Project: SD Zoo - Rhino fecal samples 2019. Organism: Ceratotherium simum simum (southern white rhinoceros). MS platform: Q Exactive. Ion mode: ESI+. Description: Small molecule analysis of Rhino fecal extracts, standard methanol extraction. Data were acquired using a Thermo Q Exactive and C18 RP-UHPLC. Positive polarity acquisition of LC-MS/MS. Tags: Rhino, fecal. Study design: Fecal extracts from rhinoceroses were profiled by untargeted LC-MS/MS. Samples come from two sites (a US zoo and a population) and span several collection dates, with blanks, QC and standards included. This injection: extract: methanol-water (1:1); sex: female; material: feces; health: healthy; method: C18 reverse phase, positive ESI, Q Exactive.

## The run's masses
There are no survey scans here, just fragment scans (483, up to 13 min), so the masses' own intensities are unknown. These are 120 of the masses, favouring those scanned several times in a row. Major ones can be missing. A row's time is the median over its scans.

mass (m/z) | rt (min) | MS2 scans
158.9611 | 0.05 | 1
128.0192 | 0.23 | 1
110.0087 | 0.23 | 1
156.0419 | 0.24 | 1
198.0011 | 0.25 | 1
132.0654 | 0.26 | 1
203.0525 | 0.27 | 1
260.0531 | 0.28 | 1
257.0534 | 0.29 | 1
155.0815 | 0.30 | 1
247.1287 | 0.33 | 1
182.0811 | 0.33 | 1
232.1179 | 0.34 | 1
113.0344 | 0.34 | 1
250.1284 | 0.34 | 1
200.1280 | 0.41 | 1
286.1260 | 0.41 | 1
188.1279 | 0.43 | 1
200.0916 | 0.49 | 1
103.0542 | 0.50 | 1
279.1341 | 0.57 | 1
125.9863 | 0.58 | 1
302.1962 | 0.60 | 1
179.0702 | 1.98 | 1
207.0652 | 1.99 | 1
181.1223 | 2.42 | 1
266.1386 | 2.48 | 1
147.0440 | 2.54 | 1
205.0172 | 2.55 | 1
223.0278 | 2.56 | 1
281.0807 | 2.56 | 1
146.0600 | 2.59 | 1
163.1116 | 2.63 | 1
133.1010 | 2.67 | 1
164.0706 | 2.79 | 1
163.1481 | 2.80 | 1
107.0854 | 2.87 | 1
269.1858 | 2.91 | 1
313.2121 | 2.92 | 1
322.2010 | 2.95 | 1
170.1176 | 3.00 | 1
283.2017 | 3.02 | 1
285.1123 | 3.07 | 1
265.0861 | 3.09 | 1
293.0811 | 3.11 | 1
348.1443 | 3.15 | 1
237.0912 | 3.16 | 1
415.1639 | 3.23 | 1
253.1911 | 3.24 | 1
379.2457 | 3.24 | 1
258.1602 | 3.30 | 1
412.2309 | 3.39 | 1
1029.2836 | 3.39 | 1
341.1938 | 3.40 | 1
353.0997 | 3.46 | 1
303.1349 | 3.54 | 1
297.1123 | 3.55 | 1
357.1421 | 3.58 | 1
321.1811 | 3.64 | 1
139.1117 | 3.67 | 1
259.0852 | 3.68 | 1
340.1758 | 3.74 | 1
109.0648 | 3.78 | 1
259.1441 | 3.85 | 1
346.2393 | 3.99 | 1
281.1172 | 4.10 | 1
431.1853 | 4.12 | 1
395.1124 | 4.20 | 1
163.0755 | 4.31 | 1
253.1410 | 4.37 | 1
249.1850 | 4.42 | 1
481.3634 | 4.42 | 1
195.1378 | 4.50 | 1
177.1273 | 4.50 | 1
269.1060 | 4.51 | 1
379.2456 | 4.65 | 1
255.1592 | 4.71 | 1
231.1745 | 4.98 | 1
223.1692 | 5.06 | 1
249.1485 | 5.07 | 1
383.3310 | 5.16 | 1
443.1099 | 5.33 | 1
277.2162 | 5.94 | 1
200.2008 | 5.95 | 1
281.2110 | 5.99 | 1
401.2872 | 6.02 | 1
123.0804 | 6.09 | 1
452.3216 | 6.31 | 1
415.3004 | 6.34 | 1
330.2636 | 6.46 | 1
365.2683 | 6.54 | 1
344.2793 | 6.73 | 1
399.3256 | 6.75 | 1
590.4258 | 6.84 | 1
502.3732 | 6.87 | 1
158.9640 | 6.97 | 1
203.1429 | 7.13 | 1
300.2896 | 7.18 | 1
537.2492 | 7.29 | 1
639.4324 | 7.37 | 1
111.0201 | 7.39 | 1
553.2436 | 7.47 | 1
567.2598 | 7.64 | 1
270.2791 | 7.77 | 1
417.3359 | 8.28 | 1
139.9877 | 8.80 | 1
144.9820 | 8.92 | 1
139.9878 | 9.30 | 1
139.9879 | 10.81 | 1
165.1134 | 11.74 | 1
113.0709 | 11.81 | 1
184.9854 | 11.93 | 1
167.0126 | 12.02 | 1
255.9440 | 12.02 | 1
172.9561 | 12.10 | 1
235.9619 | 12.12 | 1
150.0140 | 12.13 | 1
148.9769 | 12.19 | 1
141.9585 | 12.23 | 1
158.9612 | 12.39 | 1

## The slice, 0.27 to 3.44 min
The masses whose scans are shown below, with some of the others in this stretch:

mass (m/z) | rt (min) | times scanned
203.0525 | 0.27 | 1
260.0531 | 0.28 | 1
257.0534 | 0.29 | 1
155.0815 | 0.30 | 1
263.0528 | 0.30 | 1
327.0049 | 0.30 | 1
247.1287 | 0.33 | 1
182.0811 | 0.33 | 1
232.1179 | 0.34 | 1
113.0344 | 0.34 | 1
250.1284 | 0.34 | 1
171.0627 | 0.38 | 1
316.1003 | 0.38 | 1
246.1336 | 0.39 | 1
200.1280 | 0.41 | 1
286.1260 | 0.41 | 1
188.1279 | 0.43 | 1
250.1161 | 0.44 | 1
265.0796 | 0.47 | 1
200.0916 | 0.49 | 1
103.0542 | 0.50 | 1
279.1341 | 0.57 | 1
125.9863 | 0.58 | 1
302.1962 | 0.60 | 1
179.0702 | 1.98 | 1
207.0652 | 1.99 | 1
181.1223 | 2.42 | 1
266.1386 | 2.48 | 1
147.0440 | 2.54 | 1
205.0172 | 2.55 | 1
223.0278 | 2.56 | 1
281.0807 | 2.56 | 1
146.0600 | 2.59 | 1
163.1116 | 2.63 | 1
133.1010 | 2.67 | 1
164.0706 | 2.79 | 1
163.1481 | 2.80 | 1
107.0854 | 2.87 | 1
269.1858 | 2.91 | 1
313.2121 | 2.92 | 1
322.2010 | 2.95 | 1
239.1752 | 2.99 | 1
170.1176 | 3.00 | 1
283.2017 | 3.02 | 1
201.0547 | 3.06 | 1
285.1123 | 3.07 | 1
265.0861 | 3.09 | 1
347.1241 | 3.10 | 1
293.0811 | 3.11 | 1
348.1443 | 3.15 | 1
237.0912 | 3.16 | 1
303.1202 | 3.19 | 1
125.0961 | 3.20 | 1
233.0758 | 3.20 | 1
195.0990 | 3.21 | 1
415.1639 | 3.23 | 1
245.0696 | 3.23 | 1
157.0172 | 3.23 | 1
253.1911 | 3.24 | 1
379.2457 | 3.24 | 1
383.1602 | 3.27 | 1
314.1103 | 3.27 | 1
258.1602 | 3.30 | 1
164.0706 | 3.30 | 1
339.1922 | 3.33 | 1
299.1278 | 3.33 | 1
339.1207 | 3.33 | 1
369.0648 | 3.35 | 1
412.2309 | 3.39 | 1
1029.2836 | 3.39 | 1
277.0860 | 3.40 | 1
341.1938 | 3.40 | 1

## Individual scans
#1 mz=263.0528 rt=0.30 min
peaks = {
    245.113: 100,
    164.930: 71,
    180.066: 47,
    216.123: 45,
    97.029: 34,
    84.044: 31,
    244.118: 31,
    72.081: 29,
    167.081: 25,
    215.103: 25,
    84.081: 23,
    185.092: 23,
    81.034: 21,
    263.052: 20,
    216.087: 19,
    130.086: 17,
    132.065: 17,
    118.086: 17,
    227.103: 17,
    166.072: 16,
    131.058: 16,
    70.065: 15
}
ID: By mass alone: 132.065 C5H10NO3+, 130.086 C6H12NO2+, 118.086 C5H12NO2+, 97.029 C5H5O2+, 84.081 C5H10N+, 84.044 C4H6NO+, 81.034 C5H5O+, 72.081 C4H10N+, 70.065 C4H8N+. Formula: undetermined. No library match.

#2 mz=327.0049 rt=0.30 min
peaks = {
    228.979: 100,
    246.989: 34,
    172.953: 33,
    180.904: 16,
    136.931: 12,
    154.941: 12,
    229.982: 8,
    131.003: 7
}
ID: Reads as inorganic or metal-containing ion. (p = 0.65)

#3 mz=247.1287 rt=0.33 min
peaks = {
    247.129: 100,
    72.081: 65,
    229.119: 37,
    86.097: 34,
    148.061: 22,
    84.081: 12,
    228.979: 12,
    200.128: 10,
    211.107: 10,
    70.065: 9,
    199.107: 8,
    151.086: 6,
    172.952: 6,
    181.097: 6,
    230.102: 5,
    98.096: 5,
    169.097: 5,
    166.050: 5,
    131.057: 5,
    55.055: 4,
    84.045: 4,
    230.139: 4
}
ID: C10H19N2O5+; most likely C10H18N2O5 as [M+H]+. No structure assigned. (p = 0.97). Class: Carboxylic acids and derivatives.
Fragment ions: 55.055 C4H7+; 70.065 C4H8N+; 72.081 C4H10N+; 84.045 C4H6NO+; 84.081 C5H10N+; 86.097 C5H12N+; 98.096 C6H12N+; 148.061 C5H10NO4+ (C5H9NO lost); 151.086 C8H11N2O+; 166.050 C8H8NO3+; 169.097 C8H13N2O2+ (C2H6O3 lost); 181.097 C9H13N2O2+; 199.107 C9H15N2O3+ (CH4O2 lost); 211.107 C10H15N2O3+ (2 H2O lost); 229.119 C10H17N2O4+ (H2O lost); 230.102 C10H16NO5+ (NH3 lost); 247.129 precursor

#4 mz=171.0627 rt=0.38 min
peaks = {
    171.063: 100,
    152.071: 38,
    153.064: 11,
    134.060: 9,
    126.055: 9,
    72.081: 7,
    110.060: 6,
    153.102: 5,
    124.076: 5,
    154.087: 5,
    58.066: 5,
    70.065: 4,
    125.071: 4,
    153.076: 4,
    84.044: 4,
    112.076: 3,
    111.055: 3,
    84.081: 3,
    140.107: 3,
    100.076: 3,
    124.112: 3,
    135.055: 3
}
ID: By mass alone: 126.055 C6H8NO2+, 125.071 C6H9N2O+, 111.055 C5H7N2O+. Formula: undetermined. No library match.

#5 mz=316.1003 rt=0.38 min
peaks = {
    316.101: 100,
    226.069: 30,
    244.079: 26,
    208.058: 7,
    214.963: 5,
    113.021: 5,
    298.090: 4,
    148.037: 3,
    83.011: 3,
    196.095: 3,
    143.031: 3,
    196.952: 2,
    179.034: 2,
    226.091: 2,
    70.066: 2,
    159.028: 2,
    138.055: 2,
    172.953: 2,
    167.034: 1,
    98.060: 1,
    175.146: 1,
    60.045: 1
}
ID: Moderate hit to N-Acetylmuramic Acid, CC(=O)NC1C(O)OC(CO)C(O)C1OC(C)C(=O)O; C11H19NO8 as [M+Na]+. The formula is firmer than the structure.
Fragment ions: 60.045 C2H6NO+; 83.011 C2H4NaO2+; 113.021 C3H6NaO3+; 138.055 C7H8NO2+; 143.031 C4H8NaO4+; 148.037 C6H7NNaO2+; 167.034 C8H7O4+; 208.058 C8H11NNaO4+; 226.069 C8H13NNaO5+ (C3H6O3 lost); 244.079 C8H15NNaO6+ (C3H4O2 lost); 298.090 C11H17NNaO7+ (H2O lost); 316.101 precursor

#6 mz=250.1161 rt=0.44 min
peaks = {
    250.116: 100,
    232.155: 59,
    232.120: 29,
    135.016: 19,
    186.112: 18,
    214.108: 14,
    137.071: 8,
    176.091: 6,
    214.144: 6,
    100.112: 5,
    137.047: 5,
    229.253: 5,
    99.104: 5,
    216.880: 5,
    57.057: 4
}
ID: By mass alone: 137.071 C7H9N2O+, 100.112 C6H14N+. Formula: undetermined. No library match.

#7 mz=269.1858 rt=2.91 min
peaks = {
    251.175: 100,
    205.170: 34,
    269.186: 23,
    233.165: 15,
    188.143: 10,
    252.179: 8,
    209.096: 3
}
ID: The ion is C14H25N2O3+. (p = 0.96).
Fragment ions: 188.143 C13H18N+; 205.170 C13H21N2+ (CH2O2 + H2O lost); 233.165 C14H21N2O+ (2 H2O lost); 251.175 C14H23N2O2+ (H2O lost); 269.186 precursor

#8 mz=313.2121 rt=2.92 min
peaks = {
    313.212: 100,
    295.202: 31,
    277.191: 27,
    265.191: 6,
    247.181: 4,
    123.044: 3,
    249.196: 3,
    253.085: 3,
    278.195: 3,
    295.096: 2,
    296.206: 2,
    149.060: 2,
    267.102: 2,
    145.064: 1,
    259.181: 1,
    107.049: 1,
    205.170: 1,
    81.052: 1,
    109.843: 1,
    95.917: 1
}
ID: C16H29N2O4+; most likely C16H28N2O4 as [M+H]+. No structure assigned. (p = 0.98).
Structure candidates for C16H28N2O4 [M+H]+, most likely first: CCCCCCCCc1cn2c(n1)C(O)C(O)C(O)C2CO: 0.18; 3-[3,5,6-tris(3-hydroxypropyl)pyrazin-2-yl]propan-1-ol, OCCCc1nc(CCCO)c(CCCO)nc1CCCO: 0.08; 3-[3,5,6-tris(3-hydroxypropyl)pyridazin-4-yl]propan-1-ol, OCCCc1nnc(CCCO)c(CCCO)c1CCCO: 0.04; none of these: 0.70
Fragment ions: 107.049 C7H7O+; 123.044 C7H7O2+; 145.064 C10H9O+; 149.060 C9H9O2+; 205.170 C13H21N2+; 247.181 C15H23N2O+; 249.196 C15H25N2O+ (CH2O2 + H2O lost); 259.181 C16H23N2O+ (3 H2O lost); 265.191 C15H25N2O2+ (CH4O2 lost); 277.191 C16H25N2O2+ (2 H2O lost); 295.202 C16H27N2O3+ (H2O lost); 313.212 precursor

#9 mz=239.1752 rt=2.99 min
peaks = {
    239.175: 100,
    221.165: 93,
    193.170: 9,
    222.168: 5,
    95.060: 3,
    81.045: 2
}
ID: C13H23N2O2+; most likely C13H22N2O2 as [M+H]+. No structure assigned. (p = 0.97).
Structure candidates for C13H22N2O2 [M+H]+, most likely first: 10-(1H-imidazol-5-yl)decanoic acid, O=C(O)CCCCCCCCCc1cnc[nH]1: 0.46; none of these: 0.54
Fragment ions: 193.170 C12H21N2+ (CH2O2 lost); 221.165 C13H21N2O+ (H2O lost); 239.175 precursor

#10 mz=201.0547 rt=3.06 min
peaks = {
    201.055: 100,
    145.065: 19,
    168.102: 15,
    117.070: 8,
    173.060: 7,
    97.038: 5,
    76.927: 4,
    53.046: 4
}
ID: The ion is C12H9O3+. (p = 0.99).
Fragment ions: 117.070 C9H9+ (C3O3 lost); 145.065 C10H9O+ (C2O2 lost); 173.060 C11H9O2+ (CO lost); 201.055 precursor

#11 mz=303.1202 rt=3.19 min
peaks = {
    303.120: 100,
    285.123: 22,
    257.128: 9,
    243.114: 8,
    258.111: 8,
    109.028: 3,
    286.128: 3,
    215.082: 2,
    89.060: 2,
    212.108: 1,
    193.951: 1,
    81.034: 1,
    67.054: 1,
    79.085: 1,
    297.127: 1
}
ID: Ion formula probably C15H20NaO5+. Another ion of the same compound would help confirm this.

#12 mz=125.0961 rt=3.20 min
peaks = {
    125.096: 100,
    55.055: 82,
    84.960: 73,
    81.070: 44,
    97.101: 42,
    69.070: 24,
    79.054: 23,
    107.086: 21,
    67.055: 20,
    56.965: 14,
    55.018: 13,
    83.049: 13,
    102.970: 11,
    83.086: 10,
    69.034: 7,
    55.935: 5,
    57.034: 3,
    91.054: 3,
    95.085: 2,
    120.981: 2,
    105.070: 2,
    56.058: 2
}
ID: C8H13O+; most likely C8H12O as [M+H]+. No structure assigned. (p = 0.79).
Fragment ions: 55.018 C3H3O+ (C5H10 lost); 55.055 C4H7+ (C4H6O lost); 67.055 C5H7+ (C3H6O lost); 69.034 C4H5O+ (C4H8 lost); 69.070 C5H9+ (C3H4O lost); 79.054 C6H7+ (C2H6O lost); 81.070 C6H9+ (C2H4O lost); 83.049 C5H7O+ (C3H6 lost); 83.086 C6H11+ (C2H2O lost); 97.101 C7H13+ (CO lost); 107.086 C8H11+ (H2O lost); 125.096 precursor

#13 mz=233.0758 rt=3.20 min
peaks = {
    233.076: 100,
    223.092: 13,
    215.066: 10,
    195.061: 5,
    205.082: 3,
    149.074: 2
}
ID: Neutral losses: H2O to 215.066, CO to 205.082. Formula: undetermined. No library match.

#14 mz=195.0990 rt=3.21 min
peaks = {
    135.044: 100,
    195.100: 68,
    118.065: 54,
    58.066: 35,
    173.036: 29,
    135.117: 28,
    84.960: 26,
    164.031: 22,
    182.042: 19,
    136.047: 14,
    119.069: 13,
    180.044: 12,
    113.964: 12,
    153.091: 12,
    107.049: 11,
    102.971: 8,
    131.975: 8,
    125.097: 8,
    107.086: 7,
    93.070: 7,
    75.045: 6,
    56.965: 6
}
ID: By mass alone: 153.091 C9H13O2+, 118.065 C8H8N+, 75.045 C3H7O2+. Formula: undetermined. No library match.

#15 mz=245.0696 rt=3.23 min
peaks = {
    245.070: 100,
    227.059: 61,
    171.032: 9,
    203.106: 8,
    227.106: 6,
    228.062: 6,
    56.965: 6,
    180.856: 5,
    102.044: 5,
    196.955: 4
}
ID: Reads as metal adduct ion. (p = 0.92)

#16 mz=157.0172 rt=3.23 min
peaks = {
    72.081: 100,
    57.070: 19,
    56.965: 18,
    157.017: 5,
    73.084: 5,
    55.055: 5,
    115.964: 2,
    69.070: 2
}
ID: Reads as inorganic or metal-containing ion. This scan alone may not settle the call. (p = 0.78)

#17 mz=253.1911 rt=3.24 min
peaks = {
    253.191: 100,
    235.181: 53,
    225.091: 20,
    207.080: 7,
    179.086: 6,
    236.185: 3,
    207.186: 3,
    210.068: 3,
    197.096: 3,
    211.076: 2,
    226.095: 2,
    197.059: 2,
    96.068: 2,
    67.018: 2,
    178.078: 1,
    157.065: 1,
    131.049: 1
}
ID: C14H25N2O2+; most likely C14H24N2O2 as [M+H]+. No structure assigned. (p = 0.73).
Structure candidates for C14H24N2O2 [M+H]+, most likely first: 10-(1-methylimidazol-2-yl)decanoic acid, Cn1ccnc1CCCCCCCCCC(=O)O: 0.28; none of these: 0.72
Fragment ions: 207.186 C13H23N2+ (CH2O2 lost); 235.181 C14H23N2O+ (H2O lost); 253.191 precursor

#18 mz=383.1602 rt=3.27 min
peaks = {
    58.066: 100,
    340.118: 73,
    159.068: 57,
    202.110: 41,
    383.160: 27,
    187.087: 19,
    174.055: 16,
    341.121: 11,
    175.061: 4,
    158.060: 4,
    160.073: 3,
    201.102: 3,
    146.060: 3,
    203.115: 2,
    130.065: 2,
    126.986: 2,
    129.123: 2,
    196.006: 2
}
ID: Tentative formulas, best first: C21H23N2O5+ 0.84. Top candidate: [M+H]+ of C21H22N2O5. Under C21H23N2O5+: peaks explained: 340.118 C19H18NO5+, 187.087 C11H11N2O+, 174.055 C10H8NO2+, 58.066 C3H8N+. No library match.

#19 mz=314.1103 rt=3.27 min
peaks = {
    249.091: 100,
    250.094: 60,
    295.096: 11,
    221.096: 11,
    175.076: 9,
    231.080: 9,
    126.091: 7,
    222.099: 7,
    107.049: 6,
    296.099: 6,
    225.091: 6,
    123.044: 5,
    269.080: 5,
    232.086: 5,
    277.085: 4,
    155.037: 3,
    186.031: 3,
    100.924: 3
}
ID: C18H17O5+; most likely C18H16O5 as [M+H]+. No structure assigned. What was isolated is the M+1 isotope of that ion. (p = 0.81)

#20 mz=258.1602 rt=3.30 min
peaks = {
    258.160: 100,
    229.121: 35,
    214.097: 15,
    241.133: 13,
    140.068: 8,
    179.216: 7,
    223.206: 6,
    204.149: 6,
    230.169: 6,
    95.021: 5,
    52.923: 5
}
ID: C15H20N3O+; most likely C15H19N3O as [M+H]+. No structure assigned. (p = 0.88).
Fragment ions: 204.149 C12H18N3+ (C3H2O lost); 214.097 C12H12N3O+ (C3H8 lost); 229.121 C13H15N3O+•; 241.133 C15H17N2O+ (NH3 lost); 258.160 precursor

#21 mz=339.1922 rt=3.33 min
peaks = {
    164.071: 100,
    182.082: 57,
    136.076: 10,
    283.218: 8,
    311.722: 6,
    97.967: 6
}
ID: Ion formula probably C17H27N2O5+. Another ion of the same compound would help confirm this. (p = 0.55).
Fragment ions: 136.076 C8H10NO+; 164.071 C9H10NO2+; 182.082 C9H12NO3+

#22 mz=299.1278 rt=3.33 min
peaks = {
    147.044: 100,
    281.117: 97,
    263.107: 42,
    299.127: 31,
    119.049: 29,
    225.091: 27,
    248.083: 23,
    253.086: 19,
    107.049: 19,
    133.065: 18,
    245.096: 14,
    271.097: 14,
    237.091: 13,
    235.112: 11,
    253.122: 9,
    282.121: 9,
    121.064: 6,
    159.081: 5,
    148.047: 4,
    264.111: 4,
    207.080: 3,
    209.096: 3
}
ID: Likely Enterolactone, O=C1OCC(Cc2cccc(O)c2)C1Cc1cccc(O)c1 (C18H18O4, [M+H]+). (p = 0.74).
Structure candidates for C18H18O4 [M+H]+, most likely first: Enterolactone, O=C1OCC(Cc2cccc(O)c2)C1Cc1cccc(O)c1: 0.74; none of these: 0.26
Fragment ions: 107.049 C7H7O+ (*Cc1cccc(O)c1); 119.049 C8H7O+; 121.064 C8H9O+; 133.065 C9H9O+; 147.044 C9H7O2+; 159.081 C11H11O+; 225.091 C15H13O2+ (C3H6O2 lost); 235.112 C17H15O+ (CH2O2 + H2O lost); 237.091 C16H13O2+ (C2H6O2 lost); 245.096 C18H13O+ (3 H2O lost); 248.083 C17H12O2+•; 253.086 C16H13O3+ (C2H6O lost); 253.122 C17H17O2+ (CH2O2 lost); 263.107 C18H15O2+ (2 H2O lost); 271.097 C16H15O4+ (C2H4 lost); 281.117 C18H17O3+ (H2O lost); 299.127 precursor

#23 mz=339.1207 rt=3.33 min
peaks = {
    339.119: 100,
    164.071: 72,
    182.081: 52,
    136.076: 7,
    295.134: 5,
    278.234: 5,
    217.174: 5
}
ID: Ion formula probably C15H19N2O7+. (p = 0.67).
Fragment ions: 136.076 C8H10NO+; 164.071 C9H10NO2+; 182.081 C9H12NO3+; 339.119 precursor

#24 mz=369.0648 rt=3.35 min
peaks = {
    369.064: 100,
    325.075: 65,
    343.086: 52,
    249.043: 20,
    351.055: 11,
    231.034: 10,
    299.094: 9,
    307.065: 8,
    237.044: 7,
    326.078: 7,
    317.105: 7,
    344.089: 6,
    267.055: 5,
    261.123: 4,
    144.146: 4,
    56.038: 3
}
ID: Reads as metal adduct ion. (p = 0.73)

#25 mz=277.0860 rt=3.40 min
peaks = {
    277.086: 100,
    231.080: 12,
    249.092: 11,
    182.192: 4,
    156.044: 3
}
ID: [M+H]+ of C18H12O3; a weak lead is Tanshinone I, Cc1coc2c1C(=O)C(=O)c1c-2ccc2c(C)cccc12 or something close to it. (p = 0.52).
Structure candidates for C18H12O3 [M+H]+, most likely first: Tanshinone I, Cc1coc2c1C(=O)C(=O)c1c-2ccc2c(C)cccc12: 0.47; none of these: 0.53
Fragment ions: 231.080 C17H11O+ (CH2O2 lost); 249.092 C17H13O2+ (CO lost); 277.086 precursor

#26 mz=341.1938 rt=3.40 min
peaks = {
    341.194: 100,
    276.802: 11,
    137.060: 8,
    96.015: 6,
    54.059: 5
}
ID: Ion formula probably C16H30NaO6+. Another ion of the same compound would help confirm this.

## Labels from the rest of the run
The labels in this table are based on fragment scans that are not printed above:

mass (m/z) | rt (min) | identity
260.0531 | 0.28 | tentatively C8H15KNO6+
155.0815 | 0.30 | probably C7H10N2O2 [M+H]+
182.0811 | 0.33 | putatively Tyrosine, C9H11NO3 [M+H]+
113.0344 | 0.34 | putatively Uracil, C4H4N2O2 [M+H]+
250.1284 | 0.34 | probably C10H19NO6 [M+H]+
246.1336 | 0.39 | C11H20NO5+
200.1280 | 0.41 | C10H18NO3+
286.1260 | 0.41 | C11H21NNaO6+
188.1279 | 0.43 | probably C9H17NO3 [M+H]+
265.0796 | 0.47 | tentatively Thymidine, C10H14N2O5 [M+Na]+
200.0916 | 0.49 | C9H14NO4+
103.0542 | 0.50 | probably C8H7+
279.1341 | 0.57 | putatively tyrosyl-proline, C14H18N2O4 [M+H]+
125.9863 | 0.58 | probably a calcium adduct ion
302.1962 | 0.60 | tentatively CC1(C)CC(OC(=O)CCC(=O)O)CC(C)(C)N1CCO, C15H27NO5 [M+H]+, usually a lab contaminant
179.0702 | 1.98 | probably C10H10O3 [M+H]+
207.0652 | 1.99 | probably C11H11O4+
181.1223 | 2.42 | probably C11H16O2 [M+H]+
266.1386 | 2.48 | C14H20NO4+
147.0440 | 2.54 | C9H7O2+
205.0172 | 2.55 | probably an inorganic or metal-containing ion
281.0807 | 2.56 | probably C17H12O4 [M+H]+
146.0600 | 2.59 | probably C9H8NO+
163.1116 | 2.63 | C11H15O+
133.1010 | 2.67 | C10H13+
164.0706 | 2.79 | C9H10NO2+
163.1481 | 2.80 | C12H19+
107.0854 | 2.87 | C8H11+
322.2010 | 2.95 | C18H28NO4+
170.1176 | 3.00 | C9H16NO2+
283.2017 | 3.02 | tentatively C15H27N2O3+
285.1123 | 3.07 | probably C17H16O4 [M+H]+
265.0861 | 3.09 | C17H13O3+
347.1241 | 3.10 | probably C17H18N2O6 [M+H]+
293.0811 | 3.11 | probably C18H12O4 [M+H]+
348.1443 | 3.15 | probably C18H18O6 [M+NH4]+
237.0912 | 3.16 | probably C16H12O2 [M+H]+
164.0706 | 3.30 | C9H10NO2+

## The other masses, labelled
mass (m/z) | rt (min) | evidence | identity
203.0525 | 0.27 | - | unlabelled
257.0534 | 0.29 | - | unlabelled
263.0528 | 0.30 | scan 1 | unlabelled
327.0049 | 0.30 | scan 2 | probably an inorganic or metal-containing ion
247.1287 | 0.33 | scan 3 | probably C10H18N2O5 [M+H]+
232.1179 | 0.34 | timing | probably [M+H-H2O]+ of the molecule that gives 250.1284 (C10H19NO6)
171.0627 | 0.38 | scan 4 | unlabelled
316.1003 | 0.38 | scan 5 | tentatively N-Acetylmuramic Acid or an isomer, C11H19NO8 [M+Na]+
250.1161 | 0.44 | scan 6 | unlabelled
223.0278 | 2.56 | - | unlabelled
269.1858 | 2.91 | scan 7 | C14H25N2O3+
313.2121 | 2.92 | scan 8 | probably C16H28N2O4 [M+H]+
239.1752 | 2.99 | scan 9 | probably C13H22N2O2 [M+H]+
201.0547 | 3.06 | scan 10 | C12H9O3+
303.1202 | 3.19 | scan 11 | tentatively C15H20NaO5+
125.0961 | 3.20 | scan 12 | probably C8H12O [M+H]+
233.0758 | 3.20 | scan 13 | unlabelled
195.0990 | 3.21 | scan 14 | unlabelled
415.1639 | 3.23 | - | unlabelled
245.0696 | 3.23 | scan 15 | probably a metal adduct ion
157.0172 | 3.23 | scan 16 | probably an inorganic or metal-containing ion
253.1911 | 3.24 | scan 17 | probably C14H24N2O2 [M+H]+
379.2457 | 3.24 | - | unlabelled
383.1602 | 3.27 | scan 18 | unlabelled
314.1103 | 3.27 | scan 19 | perhaps an isotope peak of C18H17O5+
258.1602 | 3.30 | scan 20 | probably C15H19N3O [M+H]+
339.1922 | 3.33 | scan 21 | tentatively C17H27N2O5+
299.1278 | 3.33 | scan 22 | likely Enterolactone, C18H18O4 [M+H]+
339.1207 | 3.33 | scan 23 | tentatively C15H19N2O7+
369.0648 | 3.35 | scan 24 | probably a metal adduct ion
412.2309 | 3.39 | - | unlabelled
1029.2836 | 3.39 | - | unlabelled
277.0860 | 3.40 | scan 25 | tentatively Tanshinone I or an isomer, C18H12O3 [M+H]+
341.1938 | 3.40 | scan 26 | tentatively C16H30NaO6+

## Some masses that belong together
- At 0.34 min, 2 masses probably come from one molecule, C10H19NO6: 250.1284 [M+H]+ and 232.1179 [M+H-H2O]+.